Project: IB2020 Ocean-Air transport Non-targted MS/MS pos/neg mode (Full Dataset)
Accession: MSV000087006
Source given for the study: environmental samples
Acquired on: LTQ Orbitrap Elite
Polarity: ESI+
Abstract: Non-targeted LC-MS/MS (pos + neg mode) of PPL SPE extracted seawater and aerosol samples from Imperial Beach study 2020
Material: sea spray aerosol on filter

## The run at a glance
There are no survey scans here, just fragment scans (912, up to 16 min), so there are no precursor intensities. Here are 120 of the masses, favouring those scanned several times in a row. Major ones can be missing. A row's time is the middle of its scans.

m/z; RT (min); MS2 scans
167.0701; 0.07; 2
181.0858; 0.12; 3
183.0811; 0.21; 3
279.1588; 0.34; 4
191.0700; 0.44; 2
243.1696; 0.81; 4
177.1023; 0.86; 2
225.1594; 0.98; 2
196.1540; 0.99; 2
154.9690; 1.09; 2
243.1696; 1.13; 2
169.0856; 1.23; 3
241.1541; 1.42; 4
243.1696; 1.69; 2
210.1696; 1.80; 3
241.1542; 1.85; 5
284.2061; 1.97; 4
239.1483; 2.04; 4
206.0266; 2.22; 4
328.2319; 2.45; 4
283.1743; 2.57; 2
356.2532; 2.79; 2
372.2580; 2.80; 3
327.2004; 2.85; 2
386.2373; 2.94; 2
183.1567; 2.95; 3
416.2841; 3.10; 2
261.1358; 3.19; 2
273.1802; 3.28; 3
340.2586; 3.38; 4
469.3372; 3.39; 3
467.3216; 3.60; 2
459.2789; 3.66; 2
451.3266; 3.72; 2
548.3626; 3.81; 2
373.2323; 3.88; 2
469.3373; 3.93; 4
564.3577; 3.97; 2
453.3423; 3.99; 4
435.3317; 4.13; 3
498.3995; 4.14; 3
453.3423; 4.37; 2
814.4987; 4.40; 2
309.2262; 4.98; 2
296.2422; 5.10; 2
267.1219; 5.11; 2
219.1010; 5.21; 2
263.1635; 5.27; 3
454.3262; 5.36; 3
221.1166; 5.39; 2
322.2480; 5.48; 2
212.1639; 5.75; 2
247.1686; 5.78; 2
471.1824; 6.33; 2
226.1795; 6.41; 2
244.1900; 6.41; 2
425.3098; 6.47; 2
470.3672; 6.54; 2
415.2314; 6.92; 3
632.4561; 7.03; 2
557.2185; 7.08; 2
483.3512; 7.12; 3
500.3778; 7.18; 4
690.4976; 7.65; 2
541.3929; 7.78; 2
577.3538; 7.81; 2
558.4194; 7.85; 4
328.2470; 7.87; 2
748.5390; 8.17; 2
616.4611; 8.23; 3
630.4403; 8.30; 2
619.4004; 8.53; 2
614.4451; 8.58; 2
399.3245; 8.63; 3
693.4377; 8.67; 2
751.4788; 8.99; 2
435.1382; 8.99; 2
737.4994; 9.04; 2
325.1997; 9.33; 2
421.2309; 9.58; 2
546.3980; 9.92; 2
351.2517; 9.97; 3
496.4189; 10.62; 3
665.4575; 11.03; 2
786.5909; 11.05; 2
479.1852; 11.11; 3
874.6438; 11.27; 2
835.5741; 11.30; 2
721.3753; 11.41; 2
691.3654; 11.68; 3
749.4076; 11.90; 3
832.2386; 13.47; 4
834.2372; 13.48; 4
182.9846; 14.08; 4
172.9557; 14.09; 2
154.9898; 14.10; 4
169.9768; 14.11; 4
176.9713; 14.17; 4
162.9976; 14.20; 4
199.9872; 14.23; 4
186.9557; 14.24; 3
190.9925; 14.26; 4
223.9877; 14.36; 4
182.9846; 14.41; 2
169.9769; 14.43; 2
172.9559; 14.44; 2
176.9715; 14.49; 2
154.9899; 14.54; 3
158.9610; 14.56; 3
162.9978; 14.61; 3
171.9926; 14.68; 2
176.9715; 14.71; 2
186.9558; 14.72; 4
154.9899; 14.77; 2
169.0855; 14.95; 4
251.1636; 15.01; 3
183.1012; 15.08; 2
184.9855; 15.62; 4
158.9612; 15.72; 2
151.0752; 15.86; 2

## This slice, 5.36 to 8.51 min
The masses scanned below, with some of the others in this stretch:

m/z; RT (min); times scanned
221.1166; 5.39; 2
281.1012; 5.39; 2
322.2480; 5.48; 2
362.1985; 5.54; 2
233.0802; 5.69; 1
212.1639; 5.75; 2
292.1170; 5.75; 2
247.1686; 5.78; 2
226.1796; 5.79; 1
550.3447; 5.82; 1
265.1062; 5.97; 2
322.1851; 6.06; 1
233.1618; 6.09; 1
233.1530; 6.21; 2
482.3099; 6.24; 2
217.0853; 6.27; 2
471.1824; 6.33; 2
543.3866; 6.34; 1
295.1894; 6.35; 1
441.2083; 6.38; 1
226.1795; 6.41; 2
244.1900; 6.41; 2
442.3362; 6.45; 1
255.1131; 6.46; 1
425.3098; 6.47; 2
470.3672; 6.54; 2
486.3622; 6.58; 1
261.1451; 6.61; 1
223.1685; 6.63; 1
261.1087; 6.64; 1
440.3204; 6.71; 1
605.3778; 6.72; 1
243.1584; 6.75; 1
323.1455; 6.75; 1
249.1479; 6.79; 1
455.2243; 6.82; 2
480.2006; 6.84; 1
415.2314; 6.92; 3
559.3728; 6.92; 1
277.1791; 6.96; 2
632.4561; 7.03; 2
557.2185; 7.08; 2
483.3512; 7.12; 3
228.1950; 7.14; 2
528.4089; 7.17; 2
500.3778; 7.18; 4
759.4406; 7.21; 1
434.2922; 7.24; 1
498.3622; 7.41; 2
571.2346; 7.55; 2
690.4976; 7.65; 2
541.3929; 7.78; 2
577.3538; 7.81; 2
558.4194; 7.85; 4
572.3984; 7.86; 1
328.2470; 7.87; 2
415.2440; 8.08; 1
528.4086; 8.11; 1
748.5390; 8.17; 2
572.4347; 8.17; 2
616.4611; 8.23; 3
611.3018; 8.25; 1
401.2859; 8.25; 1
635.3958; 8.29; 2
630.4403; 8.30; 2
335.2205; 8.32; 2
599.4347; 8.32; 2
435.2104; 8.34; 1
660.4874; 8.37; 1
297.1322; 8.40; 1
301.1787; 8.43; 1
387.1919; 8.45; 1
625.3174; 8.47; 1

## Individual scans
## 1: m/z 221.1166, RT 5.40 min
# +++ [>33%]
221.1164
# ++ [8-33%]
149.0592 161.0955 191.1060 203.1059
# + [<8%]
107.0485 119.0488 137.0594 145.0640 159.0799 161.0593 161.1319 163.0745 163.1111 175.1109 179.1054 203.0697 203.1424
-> Ion formula C13H17O3+; adduct and structure open. Estimated probability 1.00.
Peak formulas, by exact mass: m/z 221.1164 C13H17O3+ (precursor); m/z 203.1059 C13H15O2+ loss of H2O; m/z 191.1060 C12H15O2+ loss of CH2O; m/z 179.1054 C11H15O2+ loss of C2H2O; m/z 175.1109 C12H15O+ loss of CH2O2; m/z 163.1111 C11H15O+ loss of C2H2O2; m/z 163.0745 C10H11O2+ loss of C3H6O; m/z 161.0955 C11H13O+ loss of C2H4O2; m/z 161.0593 C10H9O2+ loss of C3H8O; m/z 159.0799 C11H11O+ loss of C2H6O2; m/z 149.0592 C9H9O2+ loss of C4H8O; m/z 145.0640 C10H9O+ loss of C3H8O2; m/z 137.0594 C8H9O2+ loss of C5H8O; m/z 119.0488 C8H7O+ loss of C5H10O2; m/z 107.0485 C7H7O+ loss of C6H10O2

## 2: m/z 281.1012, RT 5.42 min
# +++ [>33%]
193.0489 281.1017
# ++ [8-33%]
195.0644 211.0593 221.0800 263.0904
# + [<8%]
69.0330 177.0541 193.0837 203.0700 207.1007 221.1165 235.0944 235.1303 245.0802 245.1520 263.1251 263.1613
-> Ion formula C14H17O6+; adduct and structure open. Estimated probability 1.00.
Peak formulas, by exact mass: m/z 281.1017 C14H17O6+ (precursor); m/z 263.0904 C14H15O5+ loss of H2O; m/z 245.0802 C14H13O4+ loss of 2 H2O; m/z 221.0800 C12H13O4+ loss of C2H4O2; m/z 211.0593 C10H11O5+ loss of C4H6O; m/z 207.1007 C12H15O3+ loss of C2H2O3; m/z 203.0700 C12H11O3+ loss of C2H6O3; m/z 195.0644 C10H11O4+ loss of C4H6O2; m/z 193.0489 C10H9O4+ loss of C4H8O2; m/z 177.0541 C10H9O3+ loss of C4H8O3; m/z 69.0330 C4H5O+

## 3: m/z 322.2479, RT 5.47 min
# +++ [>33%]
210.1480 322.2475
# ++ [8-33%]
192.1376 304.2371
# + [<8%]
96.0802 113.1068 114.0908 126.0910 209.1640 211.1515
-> Likely formula C18H31N3O2 ([M+H]+, ion C18H32N3O2+). Estimated probability 0.76.
Peak formulas, by exact mass: m/z 322.2475 C18H32N3O2+ (precursor); m/z 304.2371 C18H30N3O+ loss of H2O; m/z 210.1480 C12H20NO2+ loss of C6H12N2; m/z 209.1640 C12H21N2O+ loss of C6H11NO; m/z 192.1376 C12H18NO+ loss of C6H14N2O

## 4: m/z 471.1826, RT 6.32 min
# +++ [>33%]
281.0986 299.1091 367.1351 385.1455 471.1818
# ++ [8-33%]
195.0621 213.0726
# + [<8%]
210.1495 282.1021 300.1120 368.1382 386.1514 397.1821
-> Likely CC(O)CC(=O)OC(C)CC(=O)OC(C)CC(=O)OC(C)CC(=O)OC(C)CC(=O)O (C20H32O11, [M+Na]+). Estimated probability 0.78. Likely class: Carboxylic acids and derivatives.
Ranked candidates for C20H32O11 [M+Na]+: 0.78 CC(O)CC(=O)OC(C)CC(=O)OC(C)CC(=O)OC(C)CC(=O)OC(C)CC(=O)O; 0.22 something else
Peak formulas, by exact mass: m/z 471.1818 C20H32NaO11+ (precursor); m/z 385.1455 C16H26NaO9+ loss of C4H6O2; m/z 367.1351 C16H24NaO8+ loss of C4H8O3; m/z 299.1091 C12H20NaO7+ loss of C8H12O4; m/z 281.0986 C12H18NaO6+ loss of C8H14O5; m/z 213.0726 C8H14NaO5+; m/z 195.0621 C8H12NaO4+

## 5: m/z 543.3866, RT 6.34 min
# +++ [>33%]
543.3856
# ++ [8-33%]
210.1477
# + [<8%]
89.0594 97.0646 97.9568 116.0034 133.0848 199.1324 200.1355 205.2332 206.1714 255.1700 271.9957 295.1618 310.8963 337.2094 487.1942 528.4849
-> Likely formula C29H52N4O4 ([M+Na]+, ion C29H52N4NaO4+). Another ion of the same compound would help confirm this. Estimated probability 0.76.
Peak formulas, by exact mass: m/z 543.3856 C29H52N4NaO4+ (precursor); m/z 337.2094 C16H30N2NaO4+; m/z 295.1618 C13H24N2NaO4+; m/z 210.1477 C12H20NO2+; m/z 200.1355 C7H19N3NaO2+; m/z 199.1324 C11H19O3+; m/z 97.0646 C6H9O+

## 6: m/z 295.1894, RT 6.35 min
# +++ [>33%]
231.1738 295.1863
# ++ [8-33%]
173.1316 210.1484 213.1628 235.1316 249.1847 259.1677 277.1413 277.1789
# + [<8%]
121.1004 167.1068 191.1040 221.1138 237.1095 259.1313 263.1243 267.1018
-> Losses from the precursor: H2O to 277.1789, 2 H2O to 259.1677, CH2O2 to 249.1847, CH2O2 + H2O to 231.1738. Candidate ion formulas, none certain: C17H27O4+ 0.94. If right, neutral C17H26O4, [M+H]+. Assuming C17H27O4+: peaks explained: 277.1789 C17H25O3+, 259.1677 C17H23O2+, 249.1847 C16H25O2+, 235.1316 C14H19O3+, 231.1738 C16H23O+, 213.1628 C16H21+, 173.1316 C13H17+, 167.1068 C10H15O2+, 121.1004 C9H13+.

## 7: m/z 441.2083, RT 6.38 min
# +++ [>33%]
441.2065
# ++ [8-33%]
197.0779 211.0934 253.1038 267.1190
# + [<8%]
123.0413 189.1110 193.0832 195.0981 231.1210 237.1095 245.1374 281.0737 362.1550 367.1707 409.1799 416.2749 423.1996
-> Tentative composition C20H34NaO9+.
Peak formulas, by exact mass: m/z 441.2065 C20H34NaO9+ (precursor); m/z 367.1707 C17H28NaO7+ loss of C3H6O2; m/z 267.1190 C12H20NaO5+ loss of C8H14O4; m/z 253.1038 C11H18NaO5+ loss of C9H16O4; m/z 245.1374 C12H21O5+ loss of C8H13NaO4; m/z 237.1095 C11H18NaO4+; m/z 231.1210 C11H19O5+; m/z 211.0934 C9H16NaO4+; m/z 197.0779 C8H14NaO4+; m/z 195.0981 C9H16NaO3+; m/z 193.0832 C9H14NaO3+; m/z 189.1110 C9H17O4+; m/z 123.0413 C5H8NaO2+

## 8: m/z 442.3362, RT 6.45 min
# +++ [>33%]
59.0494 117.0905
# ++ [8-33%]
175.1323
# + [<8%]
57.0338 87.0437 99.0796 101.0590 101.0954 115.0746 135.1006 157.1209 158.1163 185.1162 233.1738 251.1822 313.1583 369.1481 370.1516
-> Likely PPG (7), CC(O)COC(C)COC(C)COC(C)COC(C)COC(C)COC(C)CO (C21H44O8, [M+NH4]+). Estimated probability 0.84. Likely class: Organooxygen compounds.
Ranked candidates for C21H44O8 [M+NH4]+: 0.84 PPG (7), CC(O)COC(C)COC(C)COC(C)COC(C)COC(C)COC(C)CO; 0.03 CC(O)COCC(C)OCC(C)OCC(C)OCC(C)OCC(C)OCC(C)O; 0.13 something else
Peak formulas, by exact mass: m/z 233.1738 C12H25O4+; m/z 185.1162 C10H17O3+; m/z 175.1323 C9H19O3+; m/z 117.0905 C6H13O2+; m/z 115.0746 C6H11O2+; m/z 101.0954 C6H13O+; m/z 99.0796 C6H11O+; m/z 59.0494 C3H7O+

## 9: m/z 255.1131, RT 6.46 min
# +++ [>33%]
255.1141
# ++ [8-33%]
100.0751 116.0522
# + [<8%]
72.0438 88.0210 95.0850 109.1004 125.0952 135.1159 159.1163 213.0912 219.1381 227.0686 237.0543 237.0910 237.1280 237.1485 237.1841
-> Fragments with one fitting formula: 100.0751 C5H10NO+, 72.0438 C3H6NO+.

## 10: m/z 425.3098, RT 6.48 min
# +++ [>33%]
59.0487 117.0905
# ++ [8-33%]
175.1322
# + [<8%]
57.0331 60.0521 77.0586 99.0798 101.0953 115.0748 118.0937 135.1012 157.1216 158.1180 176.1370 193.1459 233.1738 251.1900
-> Appears at about the same time as scan 8, and the two masses fit one molecule, C21H44O8, as [M+NH4]+ there and [M+H]+ here. Neutral formula C21H44O8 ([M+H]+); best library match PPG (7), SMILES CC(COC(C)COC(C)COC(C)COC(C)COC(C)CO)OCC(C)O. Belongs to Organooxygen compounds.
Peak formulas, by exact mass: m/z 233.1738 C12H25O4+ loss of C9H20O4; m/z 175.1322 C9H19O3+; m/z 157.1216 C9H17O2+; m/z 117.0905 C6H13O2+; m/z 101.0953 C6H13O+; m/z 99.0798 C6H11O+; m/z 59.0487 C3H7O+; m/z 57.0331 C3H5O+

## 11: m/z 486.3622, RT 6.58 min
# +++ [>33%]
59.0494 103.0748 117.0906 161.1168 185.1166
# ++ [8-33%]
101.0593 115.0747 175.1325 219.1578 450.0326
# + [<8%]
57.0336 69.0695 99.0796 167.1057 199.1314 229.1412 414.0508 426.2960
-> Likely formula C23H48O9 ([M+NH4]+, ion C23H52NO9+). A better scan would help confirm this. Estimated probability 0.92.
Peak formulas, by exact mass: m/z 219.1578 C11H23O4+; m/z 199.1314 C11H19O3+; m/z 185.1166 C10H17O3+; m/z 175.1325 C9H19O3+; m/z 167.1057 C10H15O2+; m/z 161.1168 C8H17O3+; m/z 117.0906 C6H13O2+; m/z 115.0747 C6H11O2+; m/z 103.0748 C5H11O2+; m/z 101.0593 C5H9O2+; m/z 99.0796 C6H11O+; m/z 59.0494 C3H7O+

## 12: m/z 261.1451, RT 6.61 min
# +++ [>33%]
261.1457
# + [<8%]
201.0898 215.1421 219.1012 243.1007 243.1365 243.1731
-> Tentative composition C14H22NaO3+.

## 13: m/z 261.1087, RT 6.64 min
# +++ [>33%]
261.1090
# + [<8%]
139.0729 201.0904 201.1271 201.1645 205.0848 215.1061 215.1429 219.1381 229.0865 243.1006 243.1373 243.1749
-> Tentative composition C13H18NaO4+. A better scan would help confirm this.

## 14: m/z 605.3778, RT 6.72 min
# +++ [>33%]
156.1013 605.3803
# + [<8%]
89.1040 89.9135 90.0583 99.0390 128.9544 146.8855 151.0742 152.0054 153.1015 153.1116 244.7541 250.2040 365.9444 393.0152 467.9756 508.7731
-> Tentative composition C33H53N2O8+. A better scan would help confirm this. Estimated probability 0.79.
Peak formulas, by exact mass: m/z 605.3803 C33H53N2O8+ (precursor); m/z 156.1013 C8H14NO2+; m/z 153.1015 C8H13N2O+

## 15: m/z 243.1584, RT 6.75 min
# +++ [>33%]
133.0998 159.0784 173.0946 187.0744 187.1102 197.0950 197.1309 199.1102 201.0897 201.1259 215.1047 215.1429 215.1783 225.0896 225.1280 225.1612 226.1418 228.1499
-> Ion formula C13H23O4+; adduct and structure open. Another ion of the same compound would help confirm this.

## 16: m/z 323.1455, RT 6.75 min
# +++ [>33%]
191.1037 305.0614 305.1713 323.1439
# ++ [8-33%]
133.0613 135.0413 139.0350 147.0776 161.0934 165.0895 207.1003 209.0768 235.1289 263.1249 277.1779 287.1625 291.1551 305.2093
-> Likely formula C15H24O6 ([M+Na]+, ion C15H24NaO6+). Estimated probability 0.81.
Peak formulas, by exact mass: m/z 323.1439 C15H24NaO6+ (precursor); m/z 263.1249 C13H20NaO4+ loss of C2H4O2; m/z 235.1289 C12H20NaO3+ loss of C3H4O3; m/z 209.0768 C9H14NaO4+ loss of C6H10O2; m/z 207.1003 C12H15O3+; m/z 191.1037 C10H16NaO2+ loss of C5H8O4; m/z 165.0895 C10H13O2+ loss of C5H11NaO4; m/z 161.0934 C9H14NaO+ loss of C6H10O5; m/z 147.0776 C8H12NaO+ loss of C7H12O5; m/z 139.0350 C5H8NaO3+ loss of C10H16O3; m/z 135.0413 C6H8NaO2+ loss of C9H16O4; m/z 133.0613 C7H10NaO+ loss of C8H14O5

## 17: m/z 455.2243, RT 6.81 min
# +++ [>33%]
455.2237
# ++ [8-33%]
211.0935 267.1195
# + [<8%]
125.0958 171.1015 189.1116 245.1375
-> Tentative composition C21H36NaO9+.
Peak formulas, by exact mass: m/z 455.2237 C21H36NaO9+ (precursor); m/z 267.1195 C12H20NaO5+ loss of C9H16O4; m/z 245.1375 C12H21O5+; m/z 211.0935 C9H16NaO4+; m/z 189.1116 C9H17O4+

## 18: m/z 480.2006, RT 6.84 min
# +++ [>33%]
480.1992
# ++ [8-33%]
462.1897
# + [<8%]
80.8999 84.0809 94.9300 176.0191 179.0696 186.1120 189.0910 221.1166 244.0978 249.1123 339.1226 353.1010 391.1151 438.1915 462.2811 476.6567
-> Tentative composition C27H30NO7+. Estimated probability 0.61.
Peak formulas, by exact mass: m/z 480.1992 C27H30NO7+ (precursor); m/z 462.1897 C27H28NO6+ loss of H2O; m/z 391.1151 C23H19O6+ loss of C4H11NO; m/z 353.1010 C20H17O6+ loss of C7H13NO; m/z 221.1166 C13H17O3+; m/z 189.0910 C12H13O2+; m/z 186.1120 C9H16NO3+; m/z 179.0696 C10H11O3+; m/z 176.0191 C5H6NO6+; m/z 84.0809 C5H10N+

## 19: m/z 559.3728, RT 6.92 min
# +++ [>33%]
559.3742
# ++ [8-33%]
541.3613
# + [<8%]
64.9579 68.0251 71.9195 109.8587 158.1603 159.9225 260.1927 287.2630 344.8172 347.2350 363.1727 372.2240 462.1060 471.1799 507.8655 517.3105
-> Likely formula C32H50N2O6 ([M+H]+, ion C32H51N2O6+). A better scan would help confirm this. Estimated probability 0.72.
Peak formulas, by exact mass: m/z 559.3742 C32H51N2O6+ (precursor); m/z 541.3613 C32H49N2O5+ loss of H2O

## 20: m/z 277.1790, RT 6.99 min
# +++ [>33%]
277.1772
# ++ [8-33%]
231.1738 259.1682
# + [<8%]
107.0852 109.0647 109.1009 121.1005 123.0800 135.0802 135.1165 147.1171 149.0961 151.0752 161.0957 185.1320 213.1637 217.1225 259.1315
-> Ion formula C17H25O3+; adduct and structure open. A better scan would help confirm this. Estimated probability 0.97.
Peak formulas, by exact mass: m/z 277.1772 C17H25O3+ (precursor); m/z 259.1682 C17H23O2+ loss of H2O; m/z 231.1738 C16H23O+ loss of CH2O2; m/z 213.1637 C16H21+ loss of CH2O2 + H2O; m/z 185.1320 C14H17+ loss of C3H8O3; m/z 161.0957 C11H13O+ loss of C6H12O2; m/z 151.0752 C9H11O2+ loss of C8H14O; m/z 149.0961 C10H13O+ loss of C7H12O2; m/z 147.1171 C11H15+ loss of C6H10O3; m/z 135.1165 C10H15+ loss of C7H10O3; m/z 135.0802 C9H11O+ loss of C8H14O2; m/z 123.0800 C8H11O+ loss of C9H14O2; m/z 121.1005 C9H13+ loss of C8H12O3; m/z 109.1009 C8H13+ loss of C9H12O3; m/z 109.0647 C7H9O+ loss of C10H16O2; m/z 107.0852 C8H11+ loss of C9H14O3

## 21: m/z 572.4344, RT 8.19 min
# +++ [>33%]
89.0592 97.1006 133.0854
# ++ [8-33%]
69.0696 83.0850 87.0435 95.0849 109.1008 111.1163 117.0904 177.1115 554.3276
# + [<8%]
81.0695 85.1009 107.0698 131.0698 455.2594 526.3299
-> Likely formula C28H58O10 ([M+NH4]+, ion C28H62NO10+). Estimated probability 0.95.
Ranked candidates for C28H58O10 [M+NH4]+: 0.19 CCCCCCCCCCC(O)COCCOCCOCCOCCOCCOCCOCCOCCO; 0.11 OCCCCCCCCCCCCOCCOCCOCCOCCOCCOCCOCCOCCO (in silico); 0.70 something else
Peak formulas, by exact mass: m/z 177.1115 C8H17O4+; m/z 133.0854 C6H13O3+; m/z 131.0698 C6H11O3+; m/z 117.0904 C6H13O2+; m/z 111.1163 C8H15+; m/z 109.1008 C8H13+; m/z 107.0698 C4H11O3+; m/z 97.1006 C7H13+; m/z 95.0849 C7H11+; m/z 89.0592 C4H9O2+; m/z 87.0435 C4H7O2+; m/z 85.1009 C6H13+; m/z 83.0850 C6H11+; m/z 81.0695 C6H9+; m/z 69.0696 C5H9+

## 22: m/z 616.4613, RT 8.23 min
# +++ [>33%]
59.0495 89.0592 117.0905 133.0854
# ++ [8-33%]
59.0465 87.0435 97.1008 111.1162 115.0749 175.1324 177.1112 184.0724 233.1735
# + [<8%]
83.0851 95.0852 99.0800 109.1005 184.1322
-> Likely PPG (10), CC(O)COC(C)COC(C)COC(C)COC(C)COC(C)COC(C)COC(C)COC(C)COC(C)CO or a close isomer (C30H62O11, [M+NH4]+). Estimated probability 0.84. Likely class: Organooxygen compounds.
Ranked candidates for C30H62O11 [M+NH4]+: 0.44 PPG (10), CC(O)COC(C)COC(C)COC(C)COC(C)COC(C)COC(C)COC(C)COC(C)COC(C)CO; 0.05 CC(O)COC(C)COC(C)COC(C)COC(C)COCC(C)OCC(C)OCC(C)OCC(C)OCC(C)O; 0.51 something else
Peak formulas, by exact mass: m/z 233.1735 C12H25O4+; m/z 184.1322 C10H18NO2+; m/z 177.1112 C8H17O4+; m/z 175.1324 C9H19O3+; m/z 133.0854 C6H13O3+; m/z 117.0905 C6H13O2+; m/z 115.0749 C6H11O2+; m/z 111.1162 C8H15+; m/z 109.1005 C8H13+; m/z 99.0800 C6H11O+; m/z 97.1008 C7H13+; m/z 95.0852 C7H11+; m/z 89.0592 C4H9O2+; m/z 87.0435 C4H7O2+; m/z 83.0851 C6H11+; m/z 59.0495 C3H7O+

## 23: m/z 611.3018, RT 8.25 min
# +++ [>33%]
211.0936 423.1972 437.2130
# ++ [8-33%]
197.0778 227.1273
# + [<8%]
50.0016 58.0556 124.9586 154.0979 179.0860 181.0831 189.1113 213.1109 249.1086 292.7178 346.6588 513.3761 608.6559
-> Candidate ion formulas, none certain: C29H48NaO12+ 0.64. If right, neutral C29H48O12, [M+Na]+. Assuming C29H48NaO12+: fragment formulas: 437.2130 C21H34NaO8+, 423.1972 C20H32NaO8+, 249.1086 C12H18NaO4+, 227.1273 C12H19O4+, 213.1109 C11H17O4+, 211.0936 C9H16NaO4+, 197.0778 C8H14NaO4+, 189.1113 C9H17O4+.

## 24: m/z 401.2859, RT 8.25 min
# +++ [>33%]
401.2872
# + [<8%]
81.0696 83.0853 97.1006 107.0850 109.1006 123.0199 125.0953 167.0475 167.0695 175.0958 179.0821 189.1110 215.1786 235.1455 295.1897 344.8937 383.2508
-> Fragments with one fitting formula: 125.0953 C8H13O+, 109.1006 C8H13+, 107.0850 C8H11+, 97.1006 C7H13+, 83.0853 C6H11+, 81.0696 C6H9+.

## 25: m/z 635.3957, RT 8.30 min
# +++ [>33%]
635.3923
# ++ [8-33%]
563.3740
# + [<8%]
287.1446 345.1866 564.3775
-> Likely formula C30H60O12 ([M+Na]+, ion C30H60NaO12+). Another ion of the same compound would help confirm this. Estimated probability 0.89.
Peak formulas, by exact mass: m/z 635.3923 C30H60NaO12+ (precursor); m/z 563.3740 C27H56NaO10+ loss of C3H4O2

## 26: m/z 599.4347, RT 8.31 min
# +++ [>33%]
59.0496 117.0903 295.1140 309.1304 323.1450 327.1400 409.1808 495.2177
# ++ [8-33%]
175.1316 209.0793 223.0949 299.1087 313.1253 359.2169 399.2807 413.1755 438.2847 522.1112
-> Likely PPG (10), CC(O)COC(C)COC(C)COC(C)COC(C)COC(C)COC(C)COC(C)COC(C)COC(C)CO or a close isomer (C30H62O11, [M+H]+).

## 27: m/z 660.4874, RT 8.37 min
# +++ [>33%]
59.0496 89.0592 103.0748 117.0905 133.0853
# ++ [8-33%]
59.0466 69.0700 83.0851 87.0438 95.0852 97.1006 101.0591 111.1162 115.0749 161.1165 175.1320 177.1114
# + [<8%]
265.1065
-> Tentatively CCCCCCCCOCCCCOCCOCCOCCOCCOCCOCCOCCOCCOCCOCCO or a related isomer (C32H66O12, [M+NH4]+). Estimated probability 0.51. Likely class: Organooxygen compounds.
Peak formulas, by exact mass: m/z 265.1065 C14H17O5+; m/z 177.1114 C8H17O4+; m/z 175.1320 C9H19O3+; m/z 161.1165 C8H17O3+; m/z 133.0853 C6H13O3+; m/z 117.0905 C6H13O2+; m/z 115.0749 C6H11O2+; m/z 111.1162 C8H15+; m/z 103.0748 C5H11O2+; m/z 101.0591 C5H9O2+; m/z 97.1006 C7H13+; m/z 95.0852 C7H11+; m/z 89.0592 C4H9O2+; m/z 87.0438 C4H7O2+; m/z 83.0851 C6H11+; m/z 69.0700 C5H9+; m/z 59.0496 C3H7O+

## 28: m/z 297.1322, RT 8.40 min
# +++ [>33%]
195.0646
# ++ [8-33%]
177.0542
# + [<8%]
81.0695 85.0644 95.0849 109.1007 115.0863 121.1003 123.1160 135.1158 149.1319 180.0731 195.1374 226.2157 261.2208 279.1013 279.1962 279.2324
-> Likely formula C15H20O6 ([M+H]+, ion C15H21O6+). Estimated probability 0.75.
Peak formulas, by exact mass: m/z 195.0646 C10H11O4+ loss of C5H10O2; m/z 177.0542 C10H9O3+ loss of C5H12O3; m/z 85.0644 C5H9O+

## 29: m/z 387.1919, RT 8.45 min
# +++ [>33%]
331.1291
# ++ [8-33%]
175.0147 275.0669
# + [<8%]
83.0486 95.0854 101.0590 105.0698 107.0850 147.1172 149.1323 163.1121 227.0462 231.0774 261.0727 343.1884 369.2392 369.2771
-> Tentative composition C21H32KO4+. Another ion of the same compound would help confirm this. Estimated probability 0.69.
Peak formulas, by exact mass: m/z 331.1291 C17H24KO4+ loss of C4H8; m/z 275.0669 C13H16KO4+ loss of C8H16; m/z 231.0774 C12H16KO2+ loss of C9H16O2; m/z 175.0147 C8H8KO2+

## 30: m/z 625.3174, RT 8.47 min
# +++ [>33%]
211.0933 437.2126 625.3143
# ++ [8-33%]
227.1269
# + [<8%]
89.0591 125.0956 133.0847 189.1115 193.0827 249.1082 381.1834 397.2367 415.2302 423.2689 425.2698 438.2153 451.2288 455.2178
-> Tentative composition C30H50NaO12+.
Peak formulas, by exact mass: m/z 625.3143 C30H50NaO12+ (precursor); m/z 437.2126 C21H34NaO8+ loss of C9H16O4; m/z 415.2302 C21H35O8+; m/z 227.1269 C12H19O4+; m/z 211.0933 C9H16NaO4+

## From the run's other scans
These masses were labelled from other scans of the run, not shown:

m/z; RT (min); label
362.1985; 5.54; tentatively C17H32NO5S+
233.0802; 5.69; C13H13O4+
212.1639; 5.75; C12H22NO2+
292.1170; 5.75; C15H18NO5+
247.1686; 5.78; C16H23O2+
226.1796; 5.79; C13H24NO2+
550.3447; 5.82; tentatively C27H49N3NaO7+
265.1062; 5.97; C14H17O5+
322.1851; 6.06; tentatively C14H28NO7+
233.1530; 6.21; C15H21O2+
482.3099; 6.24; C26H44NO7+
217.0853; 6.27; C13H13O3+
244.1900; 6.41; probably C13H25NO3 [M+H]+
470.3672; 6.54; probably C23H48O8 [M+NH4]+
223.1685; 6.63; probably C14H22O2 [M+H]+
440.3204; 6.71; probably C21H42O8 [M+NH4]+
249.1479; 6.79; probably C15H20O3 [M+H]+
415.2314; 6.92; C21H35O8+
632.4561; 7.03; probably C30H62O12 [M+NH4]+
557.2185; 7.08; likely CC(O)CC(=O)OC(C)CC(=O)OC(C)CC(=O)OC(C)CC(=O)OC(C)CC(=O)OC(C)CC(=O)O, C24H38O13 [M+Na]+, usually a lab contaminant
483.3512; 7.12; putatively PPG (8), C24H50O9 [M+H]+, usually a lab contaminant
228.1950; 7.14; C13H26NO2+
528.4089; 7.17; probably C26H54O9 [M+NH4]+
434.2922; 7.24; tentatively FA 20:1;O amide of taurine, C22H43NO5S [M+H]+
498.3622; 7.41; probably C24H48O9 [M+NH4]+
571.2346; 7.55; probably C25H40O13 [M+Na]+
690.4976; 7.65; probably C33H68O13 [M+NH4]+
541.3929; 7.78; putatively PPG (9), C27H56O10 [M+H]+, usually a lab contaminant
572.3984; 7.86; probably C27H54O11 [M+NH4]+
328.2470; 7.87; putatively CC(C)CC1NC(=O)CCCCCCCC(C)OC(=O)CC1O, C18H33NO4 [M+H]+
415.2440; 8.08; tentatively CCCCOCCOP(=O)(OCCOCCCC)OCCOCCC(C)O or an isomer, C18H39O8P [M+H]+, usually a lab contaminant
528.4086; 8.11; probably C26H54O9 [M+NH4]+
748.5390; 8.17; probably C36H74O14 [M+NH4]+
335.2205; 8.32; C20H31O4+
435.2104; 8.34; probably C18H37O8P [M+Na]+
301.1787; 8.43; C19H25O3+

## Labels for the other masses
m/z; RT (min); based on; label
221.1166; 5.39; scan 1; C13H17O3+
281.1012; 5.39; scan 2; C14H17O6+
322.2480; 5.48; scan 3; probably C18H31N3O2 [M+H]+
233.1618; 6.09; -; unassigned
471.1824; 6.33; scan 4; likely CC(O)CC(=O)OC(C)CC(=O)OC(C)CC(=O)OC(C)CC(=O)OC(C)CC(=O)O, C20H32O11 [M+Na]+
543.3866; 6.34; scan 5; probably C29H52N4O4 [M+Na]+
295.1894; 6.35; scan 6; unassigned
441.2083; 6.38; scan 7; tentatively C20H34NaO9+
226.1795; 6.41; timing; probably [M+H-H2O]+ of the molecule that gives 244.1900 (C13H25NO3)
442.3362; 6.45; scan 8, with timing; probably [M+NH4]+ of the molecule that gives 425.3098 (putatively PPG (7)), usually a lab contaminant
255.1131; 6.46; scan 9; unassigned
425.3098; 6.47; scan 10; putatively PPG (7), C21H44O8 [M+H]+, usually a lab contaminant
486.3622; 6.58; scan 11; probably C23H48O9 [M+NH4]+
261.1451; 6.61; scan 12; tentatively C14H22NaO3+
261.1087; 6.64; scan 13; tentatively C13H18NaO4+
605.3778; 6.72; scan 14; tentatively C33H53N2O8+
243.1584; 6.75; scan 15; probably C13H23O4+
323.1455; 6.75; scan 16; probably C15H24O6 [M+Na]+
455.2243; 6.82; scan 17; tentatively C21H36NaO9+
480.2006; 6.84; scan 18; tentatively C27H30NO7+
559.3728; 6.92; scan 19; probably C32H50N2O6 [M+H]+
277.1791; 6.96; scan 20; probably C17H25O3+
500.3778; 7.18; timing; probably [M+NH4]+ of the molecule that gives 483.3512 (putatively PPG (8)), usually a lab contaminant
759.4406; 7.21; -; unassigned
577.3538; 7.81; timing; probably [M+Na]+ of the molecule that gives 572.3984 (C27H54O11)
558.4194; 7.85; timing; probably [M+NH4]+ of the molecule that gives 541.3929 (putatively PPG (9)), usually a lab contaminant
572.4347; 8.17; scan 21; probably C28H58O10 [M+NH4]+
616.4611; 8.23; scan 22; likely PPG (10) or an isomer, C30H62O11 [M+NH4]+, usually a lab contaminant
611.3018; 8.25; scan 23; unassigned
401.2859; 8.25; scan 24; unassigned
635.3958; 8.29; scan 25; probably C30H60O12 [M+Na]+
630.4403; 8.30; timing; probably [M+NH4]+ of the molecule that gives 635.3958 (C30H60O12)
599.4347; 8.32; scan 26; likely PPG (10) or an isomer, C30H62O11 [M+H]+, usually a lab contaminant
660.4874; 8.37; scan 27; tentatively CCCCCCCCOCCCCOCCOCCOCCOCCOCCOCCOCCOCCOCCOCCO or an isomer, C32H66O12 [M+NH4]+, usually a lab contaminant
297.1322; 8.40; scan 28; probably C15H20O6 [M+H]+
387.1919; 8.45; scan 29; tentatively C21H32KO4+
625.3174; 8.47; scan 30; tentatively C30H50NaO12+

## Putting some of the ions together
- At 6.41 min, 2 masses probably come from one molecule, C13H25NO3: 244.1900 [M+H]+ and 226.1795 [M+H-H2O]+.
- At 6.47 min, 2 masses probably come from one molecule, putatively PPG (7) (C21H44O8), usually a lab contaminant: 425.3098 [M+H]+ and 442.3362 [M+NH4]+.
- At 7.12 min, 2 masses probably come from one molecule, putatively PPG (8) (C24H50O9), usually a lab contaminant: 483.3512 [M+H]+ and 500.3778 [M+NH4]+.
- At 7.78 min, 2 masses probably come from one molecule, putatively PPG (9) (C27H56O10), usually a lab contaminant: 541.3929 [M+H]+ and 558.4194 [M+NH4]+.
- At 7.86 min, 2 masses probably come from one molecule, C27H54O11: 572.3984 [M+NH4]+ and 577.3538 [M+Na]+.
- At 8.29 min, 2 masses probably come from one molecule, C30H60O12: 635.3958 [M+Na]+ and 630.4403 [M+NH4]+.